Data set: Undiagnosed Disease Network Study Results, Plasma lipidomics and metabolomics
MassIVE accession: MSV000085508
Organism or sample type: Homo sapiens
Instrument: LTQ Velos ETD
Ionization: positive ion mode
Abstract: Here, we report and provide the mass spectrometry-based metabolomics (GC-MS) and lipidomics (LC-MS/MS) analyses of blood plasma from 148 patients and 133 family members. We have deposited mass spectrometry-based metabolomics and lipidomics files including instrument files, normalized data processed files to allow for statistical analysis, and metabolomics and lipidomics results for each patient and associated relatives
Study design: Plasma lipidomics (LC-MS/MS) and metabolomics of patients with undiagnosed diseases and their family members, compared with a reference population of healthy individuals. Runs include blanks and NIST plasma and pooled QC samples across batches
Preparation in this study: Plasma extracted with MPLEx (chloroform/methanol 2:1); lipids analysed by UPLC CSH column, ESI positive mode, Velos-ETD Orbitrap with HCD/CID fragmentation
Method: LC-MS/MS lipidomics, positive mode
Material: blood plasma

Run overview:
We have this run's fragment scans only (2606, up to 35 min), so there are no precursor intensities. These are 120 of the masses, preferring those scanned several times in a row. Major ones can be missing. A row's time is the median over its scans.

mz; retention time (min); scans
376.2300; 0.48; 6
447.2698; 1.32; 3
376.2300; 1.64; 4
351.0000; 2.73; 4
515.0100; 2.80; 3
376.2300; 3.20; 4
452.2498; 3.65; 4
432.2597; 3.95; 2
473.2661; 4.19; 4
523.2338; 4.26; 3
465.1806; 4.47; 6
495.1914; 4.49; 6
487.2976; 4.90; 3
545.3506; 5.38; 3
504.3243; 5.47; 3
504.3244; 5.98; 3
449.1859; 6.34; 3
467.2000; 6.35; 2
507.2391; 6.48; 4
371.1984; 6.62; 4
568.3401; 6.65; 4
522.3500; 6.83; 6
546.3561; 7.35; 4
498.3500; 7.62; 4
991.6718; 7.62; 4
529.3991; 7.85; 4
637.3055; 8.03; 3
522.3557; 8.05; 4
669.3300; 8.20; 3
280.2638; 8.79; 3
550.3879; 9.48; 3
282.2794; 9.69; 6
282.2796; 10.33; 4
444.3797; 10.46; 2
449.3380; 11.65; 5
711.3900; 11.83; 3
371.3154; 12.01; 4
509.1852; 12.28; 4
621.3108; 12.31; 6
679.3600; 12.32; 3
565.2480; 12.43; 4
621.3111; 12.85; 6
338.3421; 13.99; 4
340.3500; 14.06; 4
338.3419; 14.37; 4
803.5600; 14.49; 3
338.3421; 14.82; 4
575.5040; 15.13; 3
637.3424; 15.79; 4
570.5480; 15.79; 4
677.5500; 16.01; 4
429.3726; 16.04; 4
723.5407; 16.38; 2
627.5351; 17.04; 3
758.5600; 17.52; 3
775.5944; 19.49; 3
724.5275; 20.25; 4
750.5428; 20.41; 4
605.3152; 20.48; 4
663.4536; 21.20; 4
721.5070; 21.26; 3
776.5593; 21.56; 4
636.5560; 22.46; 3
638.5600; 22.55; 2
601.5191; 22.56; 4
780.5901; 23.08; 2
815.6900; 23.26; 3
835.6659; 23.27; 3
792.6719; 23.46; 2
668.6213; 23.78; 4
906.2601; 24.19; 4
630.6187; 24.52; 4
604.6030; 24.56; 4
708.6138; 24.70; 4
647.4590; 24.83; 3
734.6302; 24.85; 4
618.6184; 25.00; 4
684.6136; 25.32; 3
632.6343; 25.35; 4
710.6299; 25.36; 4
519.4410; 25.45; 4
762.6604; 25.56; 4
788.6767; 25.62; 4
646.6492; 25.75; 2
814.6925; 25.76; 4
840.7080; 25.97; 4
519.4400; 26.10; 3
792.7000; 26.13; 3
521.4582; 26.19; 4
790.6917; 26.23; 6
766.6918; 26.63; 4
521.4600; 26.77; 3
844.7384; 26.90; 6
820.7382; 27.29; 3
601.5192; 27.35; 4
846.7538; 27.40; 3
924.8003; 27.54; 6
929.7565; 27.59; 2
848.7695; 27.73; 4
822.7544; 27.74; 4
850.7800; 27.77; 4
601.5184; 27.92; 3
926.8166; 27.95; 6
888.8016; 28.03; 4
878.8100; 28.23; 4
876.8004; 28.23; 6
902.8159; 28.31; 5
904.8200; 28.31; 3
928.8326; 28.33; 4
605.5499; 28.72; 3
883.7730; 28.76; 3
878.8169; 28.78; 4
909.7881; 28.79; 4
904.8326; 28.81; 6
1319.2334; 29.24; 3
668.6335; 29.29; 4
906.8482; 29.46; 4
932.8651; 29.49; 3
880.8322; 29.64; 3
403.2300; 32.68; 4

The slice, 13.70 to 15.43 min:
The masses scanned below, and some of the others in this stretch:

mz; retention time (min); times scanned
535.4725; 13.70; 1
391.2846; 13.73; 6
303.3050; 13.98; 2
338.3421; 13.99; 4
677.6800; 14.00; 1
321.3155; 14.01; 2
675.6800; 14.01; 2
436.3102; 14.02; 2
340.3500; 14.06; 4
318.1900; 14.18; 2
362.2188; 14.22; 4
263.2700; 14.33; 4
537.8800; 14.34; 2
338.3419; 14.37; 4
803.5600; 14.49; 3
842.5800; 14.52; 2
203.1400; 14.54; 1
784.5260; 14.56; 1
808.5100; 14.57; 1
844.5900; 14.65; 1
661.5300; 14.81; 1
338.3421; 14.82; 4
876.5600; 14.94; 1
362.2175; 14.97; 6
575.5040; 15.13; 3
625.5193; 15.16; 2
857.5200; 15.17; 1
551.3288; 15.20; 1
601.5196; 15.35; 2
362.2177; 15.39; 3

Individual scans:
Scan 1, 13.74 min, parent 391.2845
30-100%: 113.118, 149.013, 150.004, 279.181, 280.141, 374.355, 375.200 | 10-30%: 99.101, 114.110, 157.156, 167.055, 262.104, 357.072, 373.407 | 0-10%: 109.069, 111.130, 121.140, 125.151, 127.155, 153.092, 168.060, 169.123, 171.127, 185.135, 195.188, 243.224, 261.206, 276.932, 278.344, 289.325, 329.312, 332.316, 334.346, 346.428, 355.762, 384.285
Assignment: Tentative composition C24H39O4+. A better scan would help confirm this. Much of the strong signal is not assigned to this ion.

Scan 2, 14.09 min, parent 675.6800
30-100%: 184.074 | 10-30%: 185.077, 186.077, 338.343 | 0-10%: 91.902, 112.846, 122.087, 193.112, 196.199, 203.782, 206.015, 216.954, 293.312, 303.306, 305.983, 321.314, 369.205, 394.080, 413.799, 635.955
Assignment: Reads as inorganic or metal-containing ion. A better scan would help confirm this. Estimated probability 0.78.

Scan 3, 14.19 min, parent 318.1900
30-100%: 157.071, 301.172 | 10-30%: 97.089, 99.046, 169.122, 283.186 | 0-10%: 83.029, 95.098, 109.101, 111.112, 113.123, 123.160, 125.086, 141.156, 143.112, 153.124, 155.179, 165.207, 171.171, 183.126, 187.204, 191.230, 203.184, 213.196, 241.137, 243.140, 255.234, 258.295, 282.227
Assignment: Composition C15H28NO6+; not identified further. A better scan would help confirm this. Much of the strong signal is not assigned to this ion.

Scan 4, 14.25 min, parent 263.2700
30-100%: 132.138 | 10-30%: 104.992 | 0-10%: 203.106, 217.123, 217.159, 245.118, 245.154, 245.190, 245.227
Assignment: Tentative composition C14H35N2O2+. Estimated probability 0.74.
Fragment ions: 132.138 C7H18NO+ (loss of C7H17NO)

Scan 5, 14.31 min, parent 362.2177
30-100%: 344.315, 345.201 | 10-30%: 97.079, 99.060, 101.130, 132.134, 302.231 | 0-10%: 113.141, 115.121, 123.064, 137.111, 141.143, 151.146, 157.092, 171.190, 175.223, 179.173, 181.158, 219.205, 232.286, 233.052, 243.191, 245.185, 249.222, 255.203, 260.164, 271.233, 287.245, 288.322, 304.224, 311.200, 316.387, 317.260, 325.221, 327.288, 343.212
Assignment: Composition C17H32NO7+; not identified further. A better scan would help confirm this.

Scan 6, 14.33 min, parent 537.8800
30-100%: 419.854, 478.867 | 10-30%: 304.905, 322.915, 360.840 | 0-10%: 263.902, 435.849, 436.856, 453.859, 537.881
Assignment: Reads as inorganic or metal-containing ion. Estimated probability 0.80.

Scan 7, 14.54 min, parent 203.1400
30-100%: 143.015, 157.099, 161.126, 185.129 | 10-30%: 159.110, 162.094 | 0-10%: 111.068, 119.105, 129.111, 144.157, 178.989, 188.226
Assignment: Losses from the precursor: H2O to 185.129, C2H6O to 157.099. No confident formula. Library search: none.

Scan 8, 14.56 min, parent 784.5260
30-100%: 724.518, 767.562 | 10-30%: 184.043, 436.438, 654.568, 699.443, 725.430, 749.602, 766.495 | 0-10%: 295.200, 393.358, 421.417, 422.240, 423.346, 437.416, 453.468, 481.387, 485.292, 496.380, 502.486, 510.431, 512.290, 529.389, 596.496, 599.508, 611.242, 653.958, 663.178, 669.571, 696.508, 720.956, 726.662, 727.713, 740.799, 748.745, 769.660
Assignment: Tentative composition C46H75NO7P+. A better scan would help confirm this.

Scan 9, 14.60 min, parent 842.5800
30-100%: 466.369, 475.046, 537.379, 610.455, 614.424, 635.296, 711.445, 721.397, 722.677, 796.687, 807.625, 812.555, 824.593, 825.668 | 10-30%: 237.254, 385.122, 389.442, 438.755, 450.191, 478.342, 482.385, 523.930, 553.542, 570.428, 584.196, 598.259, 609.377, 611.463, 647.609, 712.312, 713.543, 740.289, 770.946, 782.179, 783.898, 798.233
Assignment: Tentative composition C50H76N5O6+. This ion alone may not settle the call. Much of the strong signal is not assigned to this ion.

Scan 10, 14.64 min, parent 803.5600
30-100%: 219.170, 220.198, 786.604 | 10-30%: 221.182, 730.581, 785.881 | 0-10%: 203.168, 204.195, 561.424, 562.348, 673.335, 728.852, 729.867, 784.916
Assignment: Tentative composition C48H73N4O6+. The selected precursor is its M+2 isotope peak.

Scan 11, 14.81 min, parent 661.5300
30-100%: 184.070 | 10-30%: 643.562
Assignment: Tentative composition C36H74N2O6P+. This ion alone may not settle the call.

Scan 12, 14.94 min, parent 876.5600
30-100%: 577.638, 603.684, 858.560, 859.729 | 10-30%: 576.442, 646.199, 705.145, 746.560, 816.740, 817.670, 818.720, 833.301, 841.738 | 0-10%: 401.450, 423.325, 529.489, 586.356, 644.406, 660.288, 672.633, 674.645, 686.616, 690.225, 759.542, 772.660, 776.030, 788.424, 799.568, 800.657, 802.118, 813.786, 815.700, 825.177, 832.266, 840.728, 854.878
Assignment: Tentative composition C45H83NO13P+. A better scan would help confirm this.

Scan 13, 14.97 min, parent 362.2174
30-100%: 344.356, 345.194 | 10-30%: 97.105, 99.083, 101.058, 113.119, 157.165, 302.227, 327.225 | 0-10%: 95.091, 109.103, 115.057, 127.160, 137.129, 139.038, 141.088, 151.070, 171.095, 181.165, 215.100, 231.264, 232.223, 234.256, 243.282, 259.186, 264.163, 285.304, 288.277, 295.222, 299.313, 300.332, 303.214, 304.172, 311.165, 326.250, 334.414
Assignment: Composition C17H32NO7+; not identified further. A better scan would help confirm this.

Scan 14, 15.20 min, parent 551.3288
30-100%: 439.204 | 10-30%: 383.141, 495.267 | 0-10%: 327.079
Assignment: Tentatively bis(2,4-ditert-butylphenyl) phenyl phosphate, CC(C)(C)c1ccc(OP(=O)(Oc2ccccc2)Oc2ccc(C(C)(C)C)cc2C(C)(C)C)c(C(C)(C)C)c1 (C34H47O4P, [M+H]+). Estimated probability 0.55. Class: Organic phosphoric acids and derivatives.
Chance of each structure for C34H47O4P [M+H]+: bis(2,4-ditert-butylphenyl) phenyl phosphate, CC(C)(C)c1ccc(OP(=O)(Oc2ccccc2)Oc2ccc(C(C)(C)C)cc2C(C)(C)C)c(C(C)(C)C)c1, p=55% | something else, p=45%
Fragment ions: 383.141 C22H24O4P+ (loss of C12H24) | 439.204 C26H32O4P+ (loss of C8H16) | 495.267 C30H40O4P+ (loss of C4H8)

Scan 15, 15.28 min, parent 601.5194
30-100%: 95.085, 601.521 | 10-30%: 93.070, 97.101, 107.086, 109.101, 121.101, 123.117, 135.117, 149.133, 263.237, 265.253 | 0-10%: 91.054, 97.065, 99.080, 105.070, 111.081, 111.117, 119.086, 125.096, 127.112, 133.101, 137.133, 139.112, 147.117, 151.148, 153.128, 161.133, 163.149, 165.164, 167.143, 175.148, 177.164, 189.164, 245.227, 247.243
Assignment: Ion C39H69O4+, likely [M+H-H2O]+ of C39H70O5; structure open. Estimated probability 0.84.
Fragment ions: 91.054 C7H7+ | 93.070 C7H9+ | 95.085 C7H11+ | 97.065 C6H9O+ | 97.101 C7H13+ | 105.070 C8H9+ | 107.086 C8H11+ | 109.101 C8H13+ | 111.081 C7H11O+ | 111.117 C8H15+ | 119.086 C9H11+ | 121.101 C9H13+ | 123.117 C9H15+ | 133.101 C10H13+ | 135.117 C10H15+ | 137.133 C10H17+ | 147.117 C11H15+ | 149.133 C11H17+ | 151.148 C11H19+ | 153.128 C10H17O+ | 161.133 C12H17+ | 163.149 C12H19+ | 165.164 C12H21+ | 167.143 C11H19O+ | 175.148 C13H19+ | 177.164 C13H21+ | 189.164 C14H21+ | 245.227 C18H29+ | 247.243 C18H31+ | 263.237 C18H31O+ | 265.253 C18H33O+ | 601.521 C39H69O4+ (precursor)

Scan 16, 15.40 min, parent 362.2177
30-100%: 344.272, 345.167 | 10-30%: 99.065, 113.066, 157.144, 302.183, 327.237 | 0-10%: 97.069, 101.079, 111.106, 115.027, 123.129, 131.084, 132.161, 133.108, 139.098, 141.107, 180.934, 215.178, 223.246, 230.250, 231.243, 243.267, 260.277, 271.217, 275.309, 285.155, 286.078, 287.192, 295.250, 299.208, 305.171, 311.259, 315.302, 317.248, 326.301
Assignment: Composition C17H32NO7+; not identified further. A better scan would help confirm this.

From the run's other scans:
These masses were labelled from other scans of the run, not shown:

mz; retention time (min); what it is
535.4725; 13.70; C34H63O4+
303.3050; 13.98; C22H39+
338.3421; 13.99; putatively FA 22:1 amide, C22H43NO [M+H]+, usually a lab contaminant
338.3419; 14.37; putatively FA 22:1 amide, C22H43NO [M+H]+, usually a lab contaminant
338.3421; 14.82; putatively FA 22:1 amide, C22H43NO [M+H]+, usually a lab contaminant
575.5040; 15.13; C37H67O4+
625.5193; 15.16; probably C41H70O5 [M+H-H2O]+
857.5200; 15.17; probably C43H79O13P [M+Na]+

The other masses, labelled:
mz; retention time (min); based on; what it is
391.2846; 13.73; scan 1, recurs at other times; tentatively C24H39O4+ (the spectrum may be mixed) (perhaps background, or a peak's tail)
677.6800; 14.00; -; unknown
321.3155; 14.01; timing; probably [M+H-NH3]+ of the molecule that gives 338.3421 (putatively FA 22:1 amide), usually a lab contaminant
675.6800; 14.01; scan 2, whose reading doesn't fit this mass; unknown
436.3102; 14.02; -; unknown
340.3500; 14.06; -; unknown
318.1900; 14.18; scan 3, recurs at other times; probably C15H28NO6+ (the spectrum may be mixed) (perhaps background, or a peak's tail)
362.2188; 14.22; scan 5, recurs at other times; probably C17H32NO7+ (perhaps background, or a peak's tail)
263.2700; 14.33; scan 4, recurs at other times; tentatively C14H35N2O2+ (perhaps background, or a peak's tail)
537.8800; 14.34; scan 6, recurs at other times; probably an inorganic or metal-containing ion (perhaps background, or a peak's tail)
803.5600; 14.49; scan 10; perhaps an isotope peak of C48H73N4O6+
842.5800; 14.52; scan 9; tentatively C50H76N5O6+ (the spectrum may be mixed)
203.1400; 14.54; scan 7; unknown
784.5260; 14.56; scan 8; tentatively C46H75NO7P+
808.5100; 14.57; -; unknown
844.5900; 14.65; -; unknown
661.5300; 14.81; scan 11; tentatively C36H74N2O6P+
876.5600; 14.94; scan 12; tentatively C45H83NO13P+
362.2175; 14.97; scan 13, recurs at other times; probably C17H32NO7+ (perhaps background, or a peak's tail)
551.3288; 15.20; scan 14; tentatively bis(2,4-ditert-butylphenyl) phenyl phosphate, C34H47O4P [M+H]+, usually a lab contaminant
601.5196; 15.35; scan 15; probably C39H70O5 [M+H-H2O]+
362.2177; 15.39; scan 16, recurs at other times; probably C17H32NO7+ (perhaps background, or a peak's tail)

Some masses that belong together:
- At 13.99 min, 2 masses probably come from one molecule, putatively FA 22:1 amide (C22H43NO), usually a lab contaminant: 338.3421 [M+H]+ and 321.3155 [M+H-NH3]+.